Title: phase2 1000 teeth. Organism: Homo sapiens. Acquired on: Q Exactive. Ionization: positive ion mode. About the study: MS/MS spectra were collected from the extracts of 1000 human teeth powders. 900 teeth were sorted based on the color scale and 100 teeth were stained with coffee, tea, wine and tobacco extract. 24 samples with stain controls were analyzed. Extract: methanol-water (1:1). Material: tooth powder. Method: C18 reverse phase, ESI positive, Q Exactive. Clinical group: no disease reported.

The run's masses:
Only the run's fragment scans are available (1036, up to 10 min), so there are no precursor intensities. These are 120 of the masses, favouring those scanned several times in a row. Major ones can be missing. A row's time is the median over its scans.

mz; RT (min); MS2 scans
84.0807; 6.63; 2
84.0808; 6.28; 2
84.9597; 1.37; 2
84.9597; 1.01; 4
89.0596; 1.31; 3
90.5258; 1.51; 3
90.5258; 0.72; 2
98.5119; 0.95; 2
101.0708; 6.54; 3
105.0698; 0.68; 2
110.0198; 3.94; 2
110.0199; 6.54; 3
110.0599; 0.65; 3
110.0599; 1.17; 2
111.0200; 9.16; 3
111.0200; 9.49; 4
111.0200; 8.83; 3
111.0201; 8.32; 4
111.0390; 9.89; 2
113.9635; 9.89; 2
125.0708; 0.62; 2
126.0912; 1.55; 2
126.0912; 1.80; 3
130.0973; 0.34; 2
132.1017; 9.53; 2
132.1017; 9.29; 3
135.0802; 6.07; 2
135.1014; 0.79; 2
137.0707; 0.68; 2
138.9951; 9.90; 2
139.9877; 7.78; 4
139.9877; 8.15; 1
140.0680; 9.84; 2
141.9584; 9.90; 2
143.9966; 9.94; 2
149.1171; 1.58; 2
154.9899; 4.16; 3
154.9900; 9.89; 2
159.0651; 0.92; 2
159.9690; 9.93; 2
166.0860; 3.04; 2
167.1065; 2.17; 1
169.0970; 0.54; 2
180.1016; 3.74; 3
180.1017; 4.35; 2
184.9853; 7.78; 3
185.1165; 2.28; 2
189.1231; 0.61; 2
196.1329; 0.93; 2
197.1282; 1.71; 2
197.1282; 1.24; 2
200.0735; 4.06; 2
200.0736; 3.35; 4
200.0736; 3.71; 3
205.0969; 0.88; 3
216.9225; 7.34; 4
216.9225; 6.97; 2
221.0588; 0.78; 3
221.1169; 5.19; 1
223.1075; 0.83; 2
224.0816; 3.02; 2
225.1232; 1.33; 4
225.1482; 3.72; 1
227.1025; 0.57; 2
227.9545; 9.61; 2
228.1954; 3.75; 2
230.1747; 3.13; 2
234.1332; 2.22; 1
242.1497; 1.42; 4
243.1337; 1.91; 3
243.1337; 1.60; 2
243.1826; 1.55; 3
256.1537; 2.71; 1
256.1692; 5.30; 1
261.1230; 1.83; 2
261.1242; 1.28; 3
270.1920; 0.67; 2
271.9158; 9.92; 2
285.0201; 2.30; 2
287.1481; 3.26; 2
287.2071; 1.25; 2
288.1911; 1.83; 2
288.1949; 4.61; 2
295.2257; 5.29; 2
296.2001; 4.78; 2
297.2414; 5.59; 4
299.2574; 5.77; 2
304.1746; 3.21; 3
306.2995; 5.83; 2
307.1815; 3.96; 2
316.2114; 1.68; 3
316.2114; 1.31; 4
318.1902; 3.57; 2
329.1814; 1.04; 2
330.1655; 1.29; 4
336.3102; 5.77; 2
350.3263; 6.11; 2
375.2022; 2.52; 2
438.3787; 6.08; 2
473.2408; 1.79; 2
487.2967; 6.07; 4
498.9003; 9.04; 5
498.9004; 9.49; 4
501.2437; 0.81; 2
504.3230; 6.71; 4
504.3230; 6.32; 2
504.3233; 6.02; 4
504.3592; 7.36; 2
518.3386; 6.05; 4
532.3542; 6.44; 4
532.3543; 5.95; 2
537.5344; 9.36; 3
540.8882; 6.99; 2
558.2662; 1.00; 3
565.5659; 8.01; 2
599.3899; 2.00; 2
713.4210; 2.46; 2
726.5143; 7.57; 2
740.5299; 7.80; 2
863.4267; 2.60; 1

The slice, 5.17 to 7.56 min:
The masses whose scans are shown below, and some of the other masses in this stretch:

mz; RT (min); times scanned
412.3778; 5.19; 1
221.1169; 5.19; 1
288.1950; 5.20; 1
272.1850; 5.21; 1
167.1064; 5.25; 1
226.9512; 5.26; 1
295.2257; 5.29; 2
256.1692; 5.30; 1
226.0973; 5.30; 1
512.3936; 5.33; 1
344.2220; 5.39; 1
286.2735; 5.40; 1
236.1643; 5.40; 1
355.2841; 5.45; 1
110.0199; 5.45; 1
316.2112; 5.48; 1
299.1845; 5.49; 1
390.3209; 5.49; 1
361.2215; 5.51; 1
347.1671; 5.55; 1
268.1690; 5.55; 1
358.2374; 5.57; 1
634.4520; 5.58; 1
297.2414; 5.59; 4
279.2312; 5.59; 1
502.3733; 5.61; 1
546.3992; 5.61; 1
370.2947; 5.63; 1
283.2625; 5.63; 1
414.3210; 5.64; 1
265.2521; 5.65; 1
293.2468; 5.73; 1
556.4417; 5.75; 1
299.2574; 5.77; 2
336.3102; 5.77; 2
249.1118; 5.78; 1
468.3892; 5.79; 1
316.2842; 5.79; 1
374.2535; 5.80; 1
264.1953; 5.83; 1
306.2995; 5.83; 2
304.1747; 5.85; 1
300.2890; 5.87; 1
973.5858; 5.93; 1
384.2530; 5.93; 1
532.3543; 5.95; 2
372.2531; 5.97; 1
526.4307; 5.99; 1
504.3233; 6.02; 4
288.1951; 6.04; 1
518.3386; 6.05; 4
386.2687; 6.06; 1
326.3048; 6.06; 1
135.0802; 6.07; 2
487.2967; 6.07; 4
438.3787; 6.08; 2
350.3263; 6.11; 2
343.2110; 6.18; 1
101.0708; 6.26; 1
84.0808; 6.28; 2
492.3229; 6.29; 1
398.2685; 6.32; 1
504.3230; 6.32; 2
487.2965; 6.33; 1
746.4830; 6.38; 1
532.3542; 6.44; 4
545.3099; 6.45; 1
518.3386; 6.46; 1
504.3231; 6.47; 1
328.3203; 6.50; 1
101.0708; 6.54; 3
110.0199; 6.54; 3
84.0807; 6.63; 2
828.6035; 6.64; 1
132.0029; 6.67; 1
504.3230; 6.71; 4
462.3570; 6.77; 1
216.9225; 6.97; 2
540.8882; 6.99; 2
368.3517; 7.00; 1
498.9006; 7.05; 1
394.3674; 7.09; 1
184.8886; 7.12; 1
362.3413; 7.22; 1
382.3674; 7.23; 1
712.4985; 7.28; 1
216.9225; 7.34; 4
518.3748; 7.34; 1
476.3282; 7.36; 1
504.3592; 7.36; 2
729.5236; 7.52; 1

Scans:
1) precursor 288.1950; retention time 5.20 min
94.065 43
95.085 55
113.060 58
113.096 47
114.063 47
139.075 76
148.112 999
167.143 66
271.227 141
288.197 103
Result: Ion formula probably C18H26NO2+.

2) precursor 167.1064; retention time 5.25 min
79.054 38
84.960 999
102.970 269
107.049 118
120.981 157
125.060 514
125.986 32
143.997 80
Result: Mass differences fit C3H6 to 125.060. Ion formula probably C10H15O2+. This spectrum alone may not be enough to confirm it. Some main peaks are unassigned, so the spectrum may be mixed.

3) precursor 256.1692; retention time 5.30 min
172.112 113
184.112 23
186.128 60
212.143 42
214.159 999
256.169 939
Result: Peaks explained: 214.159 C15H20N+, 186.128 C13H16N+, 172.112 C12H14N+. Ion formula C17H22NO+; adduct and structure open.

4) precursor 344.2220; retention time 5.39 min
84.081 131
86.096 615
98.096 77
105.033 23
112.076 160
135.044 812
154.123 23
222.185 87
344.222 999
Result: Peaks explained: 135.044 C8H7O2+, 86.096 C5H12N+. C21H29NO3, seen as [M+H]+. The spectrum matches Piperolein B, O=C(CCCCCCC=Cc1ccc2c(c1)OCO2)N1CCCCC1 (MSI level 2).

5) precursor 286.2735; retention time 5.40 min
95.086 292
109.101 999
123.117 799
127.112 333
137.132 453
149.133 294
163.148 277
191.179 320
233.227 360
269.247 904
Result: Assigned product ions: 269.247 C17H33O2+, 233.227 C17H29+, 137.132 C10H17+, 127.112 C8H15O+, 123.117 C9H15+, 109.101 C8H13+. C17H36NO2+; most likely C17H32O2 as [M+NH4]+. No structure assigned.

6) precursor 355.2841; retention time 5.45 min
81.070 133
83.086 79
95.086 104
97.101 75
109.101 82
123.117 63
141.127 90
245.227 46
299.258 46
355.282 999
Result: Assigned ions: 141.127 C9H17O+, 109.101 C8H13+, 95.086 C7H11+, 81.070 C6H9+. Ion formula C21H39O4+; adduct and structure open.

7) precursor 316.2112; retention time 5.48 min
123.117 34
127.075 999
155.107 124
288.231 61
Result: Fragment formulas: 155.107 C9H15O2+, 127.075 C7H11O2+. C16H30NO5+; most likely C16H26O5 as [M+NH4]+. No structure assigned.

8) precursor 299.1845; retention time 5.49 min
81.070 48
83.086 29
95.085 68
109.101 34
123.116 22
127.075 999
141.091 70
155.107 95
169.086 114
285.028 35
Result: Appears at about the same time as scan 7, and the two masses fit one molecule, C16H26O5, as [M+NH4]+ there and [M+H]+ here. That would make the ion C16H27O5+.

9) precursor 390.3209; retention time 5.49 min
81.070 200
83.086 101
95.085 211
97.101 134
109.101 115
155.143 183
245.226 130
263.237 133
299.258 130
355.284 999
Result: Mass differences fit H2O + NH3 to 355.284, C3H9NO2 to 299.258. Fragment formulas: 355.284 C21H39O4+, 263.237 C18H31O+, 155.143 C10H19O+, 97.101 C7H13+, 95.085 C7H11+, 81.070 C6H9+. Probably MG 18:1;O, C21H40O5, as [M+NH4]+.

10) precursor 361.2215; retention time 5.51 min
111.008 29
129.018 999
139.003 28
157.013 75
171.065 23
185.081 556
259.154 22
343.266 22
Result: Assigned product ions: 185.081 C9H13O4+, 157.013 C6H5O5+, 129.018 C5H5O4+, 111.008 C5H3O3+. Tributyl citrate, C18H32O7, [M+H]+, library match (level 2). SMILES O(CCCC)C(=O)CC(O)(CC(=O)OCCCC)C(=O)OCCCC A positional isomer or stereoisomer could give the same spectrum.

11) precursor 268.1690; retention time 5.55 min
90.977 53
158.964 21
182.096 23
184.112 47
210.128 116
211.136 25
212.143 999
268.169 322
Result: Assigned ions: 212.143 C15H18N+, 210.128 C15H16N+, 184.112 C13H14N+. Ion formula C18H22NO+; adduct and structure open.

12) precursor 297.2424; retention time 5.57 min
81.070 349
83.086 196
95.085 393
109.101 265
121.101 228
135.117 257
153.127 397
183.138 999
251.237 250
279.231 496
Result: Assigned product ions: 279.231 C18H31O2+, 183.138 C11H19O2+. Ion formula C18H33O3+; adduct and structure open.

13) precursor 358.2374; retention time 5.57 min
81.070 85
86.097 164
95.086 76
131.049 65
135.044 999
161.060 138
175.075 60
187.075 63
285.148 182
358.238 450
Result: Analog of guineensine (CC(C)CNC(=O)C=CC=CCCCCCCC=Cc1ccc2c(c1)OCO2); mass difference -26.0157, -C2H2. (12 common, 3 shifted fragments) Ion C22H32NO3+, neutral C22H31NO3. Suggests C2H2 fewer. Treat the relationship as a lead only.

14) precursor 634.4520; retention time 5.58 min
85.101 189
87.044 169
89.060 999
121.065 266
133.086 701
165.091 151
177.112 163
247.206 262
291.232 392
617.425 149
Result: Assigned ions: 133.086 C6H13O3+, 89.060 C4H9O2+. Putatively Nonoxynol-9 (C33H60O10, [M+NH4]+): CCCCCCCCCc1ccc(OCCOCCOCCOCCOCCOCCOCCOCCOCCO)cc1 Isomers are not excluded.

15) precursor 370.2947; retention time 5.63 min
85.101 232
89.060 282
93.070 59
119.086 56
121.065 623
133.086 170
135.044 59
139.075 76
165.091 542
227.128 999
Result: Peaks explained: 227.128 C12H19O4+, 165.091 C10H13O2+, 121.065 C8H9O+, 85.101 C6H13+. C21H40NO4+; most likely C21H36O4 as [M+NH4]+. No structure assigned.
Possible structures for C21H36O4 [M+NH4]+ (probability): CCCCCCC(C)(C)c1ccc(OCCOCCOCCO)cc1, p=29%; not listed, p=71%

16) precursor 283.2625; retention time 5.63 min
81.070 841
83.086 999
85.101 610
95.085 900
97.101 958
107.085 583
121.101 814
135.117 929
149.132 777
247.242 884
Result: Peaks explained: 97.101 C7H13+, 83.086 C6H11+. Ion formula C18H35O2+; adduct and structure open.

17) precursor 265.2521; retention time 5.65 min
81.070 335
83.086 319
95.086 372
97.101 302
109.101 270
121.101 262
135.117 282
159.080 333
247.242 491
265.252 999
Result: Peaks explained: 247.242 C18H31+, 135.117 C10H15+, 97.101 C7H13+, 95.086 C7H11+, 83.086 C6H11+, 81.070 C6H9+. Ion formula C18H33O+; adduct and structure open.

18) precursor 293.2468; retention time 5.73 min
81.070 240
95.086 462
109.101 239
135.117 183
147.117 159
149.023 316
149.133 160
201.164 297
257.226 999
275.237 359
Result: Fragment formulas: 275.237 C19H31O+, 257.226 C19H29+, 135.117 C10H15+, 109.101 C8H13+, 95.086 C7H11+, 81.070 C6H9+. C19H33O2+; most likely C19H32O2 as [M+H]+. No structure assigned.

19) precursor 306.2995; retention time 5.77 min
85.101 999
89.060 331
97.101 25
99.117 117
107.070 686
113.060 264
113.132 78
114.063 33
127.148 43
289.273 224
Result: Peaks explained: 289.273 C17H37O3+, 127.148 C9H19+, 113.132 C8H17+, 107.070 C4H11O3+, 99.117 C7H15+, 85.101 C6H13+. C17H40NO3+; most likely C17H36O3 as [M+NH4]+. No structure assigned.
Possible structures for C17H36O3 [M+NH4]+ (probability): 2-(2-tridecoxyethoxy)ethanol, CCCCCCCCCCCCCOCCOCCO, p=16%; 2-[2-(11-methyldodecoxy)ethoxy]ethanol, CC(C)CCCCCCCCCCOCCOCCO, p=8%; CCC(C)CCCCCCCCCOCCOCCO (in silico), p=3%; not listed, p=73%

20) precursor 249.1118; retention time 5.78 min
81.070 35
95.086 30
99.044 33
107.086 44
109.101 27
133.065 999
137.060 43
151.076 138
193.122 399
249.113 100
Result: C14H17O4+; most likely C14H16O4 as [M+H]+. No structure assigned.

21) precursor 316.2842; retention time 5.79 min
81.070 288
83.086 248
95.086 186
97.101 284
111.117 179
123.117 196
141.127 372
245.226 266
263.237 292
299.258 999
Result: Assigned ions: 299.258 C18H35O3+, 263.237 C18H31O+, 141.127 C9H17O+, 81.070 C6H9+. C18H38NO3+; most likely C18H34O3 as [M+NH4]+. No structure assigned. Likely class: Fatty Acyls.
Possible structures for C18H34O3 [M+NH4]+ (probability): FA 18:1+1O, CCCCCCCCC1OC1CCCCCCCC(=O)O, p=29%; 10-Oxooctadecanoic acid, CCCCCCCCC(=O)CCCCCCCCC(=O)O, p=25%; 9-Oxooctadecanoic acid, CCCCCCCCCC(=O)CCCCCCCC(=O)O, p=4%; not listed, p=42%

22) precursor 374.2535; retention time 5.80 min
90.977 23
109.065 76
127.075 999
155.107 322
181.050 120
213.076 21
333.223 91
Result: C19H36NO6+; most likely C19H32O6 as [M+NH4]+. No structure assigned. A better scan would help confirm this.

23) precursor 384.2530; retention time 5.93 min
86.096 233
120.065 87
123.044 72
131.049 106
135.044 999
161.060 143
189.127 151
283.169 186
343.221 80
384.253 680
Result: Tentative: guineensine (C24H33NO3, [M+H]+), CC(C)CNC(=O)C=CC=CCCCCCCC=Cc1ccc2c(c1)OCO2, or a close isomer. Chain isomers are possible.

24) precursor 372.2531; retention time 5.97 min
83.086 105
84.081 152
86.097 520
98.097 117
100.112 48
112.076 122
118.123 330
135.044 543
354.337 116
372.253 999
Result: C23H34NO3+; most likely C23H33NO3 as [M+H]+. No structure assigned. Likely class: Benzodioxoles.
Possible structures for C23H33NO3 [M+H]+ (probability): 11-(1,3-benzodioxol-5-yl)-1-piperidin-1-ylundec-10-en-1-one, O=C(CCCCCCCCC=Cc1ccc2c(c1)OCO2)N1CCCCC1 (in silico), p=16%; not listed, p=84%

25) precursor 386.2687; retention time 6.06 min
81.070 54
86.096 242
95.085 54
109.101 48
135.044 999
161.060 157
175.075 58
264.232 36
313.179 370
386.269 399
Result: Fragment formulas: 313.179 C20H25O3+, 135.044 C8H7O2+. Tentatively CC(C)CNC(=O)C=CCCCCCCCCC=Cc1ccc2c(c1)OCO2 or a related isomer (C24H35NO3, [M+H]+). Likely class: Benzodioxoles.

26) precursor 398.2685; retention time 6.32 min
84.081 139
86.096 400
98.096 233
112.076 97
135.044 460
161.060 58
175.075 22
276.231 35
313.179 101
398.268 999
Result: Assigned product ions: 135.044 C8H7O2+, 86.096 C5H12N+. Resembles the [M+H]+ spectrum of Piperolein B (O=C(CCCCCCC=Cc1ccc2c(c1)OCO2)N1CCCCC1, m/z 344.2220); the precursor differs by +C4H6. 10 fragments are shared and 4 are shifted. That gives C25H35NO3 ([M+H]+). The scaffold is a hypothesis.

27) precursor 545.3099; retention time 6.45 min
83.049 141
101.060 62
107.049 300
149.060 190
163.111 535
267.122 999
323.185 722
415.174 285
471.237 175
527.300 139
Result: Fragment formulas: 323.185 C18H27O5+, 267.122 C14H19O5+. Ion formula C31H45O8+; adduct and structure open.

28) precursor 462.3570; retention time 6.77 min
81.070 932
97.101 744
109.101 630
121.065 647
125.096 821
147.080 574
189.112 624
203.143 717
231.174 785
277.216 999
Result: Peaks explained: 277.216 C18H29O2+, 231.174 C16H23O+, 203.143 C14H19O+, 125.096 C8H13O+, 97.101 C7H13+, 81.070 C6H9+. Ion C28H48NO4+; neutral C28H47NO4, RDBE 6; structure open.

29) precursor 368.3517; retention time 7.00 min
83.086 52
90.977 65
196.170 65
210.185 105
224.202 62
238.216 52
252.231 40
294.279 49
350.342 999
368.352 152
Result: Assigned product ions: 350.342 C23H44NO+, 238.216 C15H28NO+, 224.202 C14H26NO+, 210.185 C13H24NO+, 196.170 C12H22NO+, 83.086 C6H11+. C23H46NO2+; most likely C23H45NO2 as [M+H]+. No structure assigned.

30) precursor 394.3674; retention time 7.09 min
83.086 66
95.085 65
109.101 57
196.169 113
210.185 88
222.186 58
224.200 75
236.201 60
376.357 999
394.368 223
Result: Assigned product ions: 376.357 C25H46NO+, 210.185 C13H24NO+, 196.169 C12H22NO+. Ion formula C25H48NO2+; adduct and structure open.

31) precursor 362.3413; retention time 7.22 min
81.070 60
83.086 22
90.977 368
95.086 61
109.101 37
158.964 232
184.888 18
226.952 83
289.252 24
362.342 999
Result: Fragments: 95.086 C7H11+, 81.070 C6H9+. Ion formula probably C24H44NO+.

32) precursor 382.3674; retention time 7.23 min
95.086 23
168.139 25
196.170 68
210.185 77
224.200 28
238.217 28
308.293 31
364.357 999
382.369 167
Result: C24H48NO2+; most likely C24H47NO2 as [M+H]+. No structure assigned.
Possible structures for C24H47NO2 [M+H]+ (probability): N-cyclohexyl-12-hydroxyoctadecanamide, CCCCCCC(O)CCCCCCCCCCC(=O)NC1CCCCC1, p=39%; N-(6-hydroxyhexyl)octadec-9-enamide, CCCCCCCCC=CCCCCCCCC(=O)NCCCCCCO, p=4%; not listed, p=57%

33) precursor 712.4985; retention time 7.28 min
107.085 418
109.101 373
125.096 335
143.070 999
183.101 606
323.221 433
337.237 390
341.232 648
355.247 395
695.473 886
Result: Fragment formulas: 695.473 C39H67O10+, 341.232 C19H33O5+, 143.070 C7H11O3+. C39H70NO10+; most likely C39H66O10 as [M+NH4]+. No structure assigned.

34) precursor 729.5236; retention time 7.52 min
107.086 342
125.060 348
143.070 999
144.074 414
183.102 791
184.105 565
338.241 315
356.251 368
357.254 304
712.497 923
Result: Mass differences fit NH3 to 712.497. Low-mass fragments fit 143.070 C7H11O3+, 125.060 C7H9O2+, 107.086 C8H11+.

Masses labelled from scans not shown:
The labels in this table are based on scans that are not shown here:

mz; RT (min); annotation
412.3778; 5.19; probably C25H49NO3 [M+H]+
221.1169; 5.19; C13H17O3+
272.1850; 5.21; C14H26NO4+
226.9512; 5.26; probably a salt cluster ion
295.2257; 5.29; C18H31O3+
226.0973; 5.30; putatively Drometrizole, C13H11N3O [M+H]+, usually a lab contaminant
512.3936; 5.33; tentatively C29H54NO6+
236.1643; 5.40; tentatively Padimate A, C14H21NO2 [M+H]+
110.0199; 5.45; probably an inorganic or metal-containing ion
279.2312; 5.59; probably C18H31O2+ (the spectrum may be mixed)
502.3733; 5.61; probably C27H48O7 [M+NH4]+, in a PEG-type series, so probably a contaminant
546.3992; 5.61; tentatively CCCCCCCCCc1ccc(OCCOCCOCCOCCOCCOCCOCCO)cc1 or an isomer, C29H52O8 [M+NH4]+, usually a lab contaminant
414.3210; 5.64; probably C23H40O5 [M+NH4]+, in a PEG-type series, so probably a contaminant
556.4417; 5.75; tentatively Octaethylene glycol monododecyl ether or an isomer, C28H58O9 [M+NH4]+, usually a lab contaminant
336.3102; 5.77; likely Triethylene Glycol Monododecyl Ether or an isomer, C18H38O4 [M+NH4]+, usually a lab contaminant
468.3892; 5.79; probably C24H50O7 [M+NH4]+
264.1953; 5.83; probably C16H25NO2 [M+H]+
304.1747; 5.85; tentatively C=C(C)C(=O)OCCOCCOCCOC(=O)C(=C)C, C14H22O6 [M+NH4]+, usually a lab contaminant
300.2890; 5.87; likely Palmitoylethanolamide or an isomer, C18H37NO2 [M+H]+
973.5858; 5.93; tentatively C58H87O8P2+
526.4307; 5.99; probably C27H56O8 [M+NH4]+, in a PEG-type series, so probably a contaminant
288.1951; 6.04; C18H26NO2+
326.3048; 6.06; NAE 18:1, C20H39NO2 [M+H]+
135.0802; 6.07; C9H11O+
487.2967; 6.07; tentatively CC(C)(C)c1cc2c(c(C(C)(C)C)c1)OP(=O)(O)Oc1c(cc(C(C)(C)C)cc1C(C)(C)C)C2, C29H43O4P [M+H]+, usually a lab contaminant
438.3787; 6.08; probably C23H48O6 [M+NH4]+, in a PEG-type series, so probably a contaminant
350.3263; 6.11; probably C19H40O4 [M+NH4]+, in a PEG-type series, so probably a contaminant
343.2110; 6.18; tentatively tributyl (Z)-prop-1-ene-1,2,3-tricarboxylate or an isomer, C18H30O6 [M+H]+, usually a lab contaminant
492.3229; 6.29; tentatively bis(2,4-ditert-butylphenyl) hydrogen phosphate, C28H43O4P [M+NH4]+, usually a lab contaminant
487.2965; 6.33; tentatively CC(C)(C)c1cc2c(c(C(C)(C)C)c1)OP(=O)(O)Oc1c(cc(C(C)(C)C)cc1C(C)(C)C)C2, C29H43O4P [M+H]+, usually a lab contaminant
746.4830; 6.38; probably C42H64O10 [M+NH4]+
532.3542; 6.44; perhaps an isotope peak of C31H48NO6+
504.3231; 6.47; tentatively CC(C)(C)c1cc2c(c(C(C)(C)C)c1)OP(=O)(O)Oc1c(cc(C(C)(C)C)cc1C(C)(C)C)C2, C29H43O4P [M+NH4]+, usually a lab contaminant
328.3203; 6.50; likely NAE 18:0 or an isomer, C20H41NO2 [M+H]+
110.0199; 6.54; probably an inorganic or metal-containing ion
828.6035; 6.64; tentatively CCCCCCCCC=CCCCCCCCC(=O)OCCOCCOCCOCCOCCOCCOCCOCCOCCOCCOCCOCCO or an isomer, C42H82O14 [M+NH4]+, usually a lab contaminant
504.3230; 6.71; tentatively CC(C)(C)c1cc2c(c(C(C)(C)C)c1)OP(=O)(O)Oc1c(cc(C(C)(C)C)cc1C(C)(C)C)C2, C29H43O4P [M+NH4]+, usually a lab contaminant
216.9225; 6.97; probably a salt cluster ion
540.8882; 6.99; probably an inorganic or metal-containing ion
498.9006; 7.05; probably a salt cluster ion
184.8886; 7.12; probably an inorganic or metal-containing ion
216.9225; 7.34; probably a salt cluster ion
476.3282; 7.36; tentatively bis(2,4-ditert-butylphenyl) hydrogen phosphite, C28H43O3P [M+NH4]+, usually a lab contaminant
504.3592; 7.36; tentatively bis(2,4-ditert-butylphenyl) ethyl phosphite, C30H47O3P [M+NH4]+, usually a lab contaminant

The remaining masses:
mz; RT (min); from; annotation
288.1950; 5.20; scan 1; tentatively C18H26NO2+
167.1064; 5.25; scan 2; tentatively C10H15O2+ (the spectrum may be mixed)
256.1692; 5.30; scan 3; C17H22NO+
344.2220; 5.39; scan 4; putatively Piperolein B, C21H29NO3 [M+H]+
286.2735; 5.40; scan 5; probably C17H32O2 [M+NH4]+
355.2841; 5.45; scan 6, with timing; probably [M+H-H2O]+ of the molecule that gives 390.3209 (likely MG 18:1;O)
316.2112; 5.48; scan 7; probably C16H26O5 [M+NH4]+
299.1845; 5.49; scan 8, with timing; probably [M+H]+ of the molecule that gives 316.2112 (C16H26O5)
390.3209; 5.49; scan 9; likely MG 18:1;O, C21H40O5 [M+NH4]+
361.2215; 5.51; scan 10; putatively Tributyl citrate, C18H32O7 [M+H]+, usually a lab contaminant
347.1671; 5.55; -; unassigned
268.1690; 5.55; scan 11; C18H22NO+
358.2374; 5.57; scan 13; C22H32NO3+
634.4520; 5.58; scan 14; putatively Nonoxynol-9, C33H60O10 [M+NH4]+, usually a lab contaminant
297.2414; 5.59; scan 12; C18H33O3+
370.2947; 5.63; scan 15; probably C21H36O4 [M+NH4]+, in a PEG-type series, so probably a contaminant
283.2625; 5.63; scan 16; C18H35O2+
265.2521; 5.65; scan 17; C18H33O+
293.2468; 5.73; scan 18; probably C19H32O2 [M+H]+
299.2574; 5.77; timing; probably [M+H]+ of the molecule that gives 316.2842 (C18H34O3)
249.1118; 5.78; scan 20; probably C14H16O4 [M+H]+
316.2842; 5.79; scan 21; probably C18H34O3 [M+NH4]+
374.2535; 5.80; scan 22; probably C19H32O6 [M+NH4]+
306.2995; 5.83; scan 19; probably C17H36O3 [M+NH4]+, in a PEG-type series, so probably a contaminant
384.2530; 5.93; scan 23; tentatively guineensine or an isomer, C24H33NO3 [M+H]+
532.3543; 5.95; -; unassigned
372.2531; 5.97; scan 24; probably C23H33NO3 [M+H]+
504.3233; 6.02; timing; probably [M+NH4]+ of the molecule that gives 487.2967 (C29H43O4P), usually a lab contaminant
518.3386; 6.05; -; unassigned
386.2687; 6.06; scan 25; tentatively CC(C)CNC(=O)C=CCCCCCCCCC=Cc1ccc2c(c1)OCO2 or an isomer, C24H35NO3 [M+H]+
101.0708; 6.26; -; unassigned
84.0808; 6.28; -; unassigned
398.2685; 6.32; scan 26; probably C25H35NO3 [M+H]+
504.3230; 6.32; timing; probably [M+NH4]+ of the molecule that gives 487.2965 (C29H43O4P), usually a lab contaminant
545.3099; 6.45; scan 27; C31H45O8+
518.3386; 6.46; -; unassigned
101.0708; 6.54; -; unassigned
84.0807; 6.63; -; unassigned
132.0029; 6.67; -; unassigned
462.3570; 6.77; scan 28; C28H48NO4+
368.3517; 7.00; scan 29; probably C23H45NO2 [M+H]+
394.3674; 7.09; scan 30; C25H48NO2+
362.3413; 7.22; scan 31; tentatively C24H44NO+
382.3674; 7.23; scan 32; probably C24H47NO2 [M+H]+
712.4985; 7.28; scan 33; probably C39H66O10 [M+NH4]+
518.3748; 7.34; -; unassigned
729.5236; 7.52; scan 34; unassigned

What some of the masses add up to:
- At 5.48 min, 2 masses probably come from one molecule, C16H26O5: 316.2112 [M+NH4]+ and 299.1845 [M+H]+.
- At 5.49 min, 2 masses probably come from one molecule, likely MG 18:1;O (C21H40O5): 390.3209 [M+NH4]+ and 355.2841 [M+H-H2O]+.
- At 5.79 min, 2 masses probably come from one molecule, C18H34O3: 316.2842 [M+NH4]+ and 299.2574 [M+H]+.
- At 6.07 min, 2 masses probably come from one molecule, tentatively CC(C)(C)c1cc2c(c(C(C)(C)C)c1)OP(=O)(O)Oc1c(cc(C(C)(C)C)cc1C(C)(C)C)C2 (C29H43O4P), usually a lab contaminant: 487.2967 [M+H]+ and 504.3233 [M+NH4]+.
- At 6.33 min, 2 masses probably come from one molecule, tentatively CC(C)(C)c1cc2c(c(C(C)(C)C)c1)OP(=O)(O)Oc1c(cc(C(C)(C)C)cc1C(C)(C)C)C2 (C29H43O4P), usually a lab contaminant: 487.2965 [M+H]+ and 504.3230 [M+NH4]+.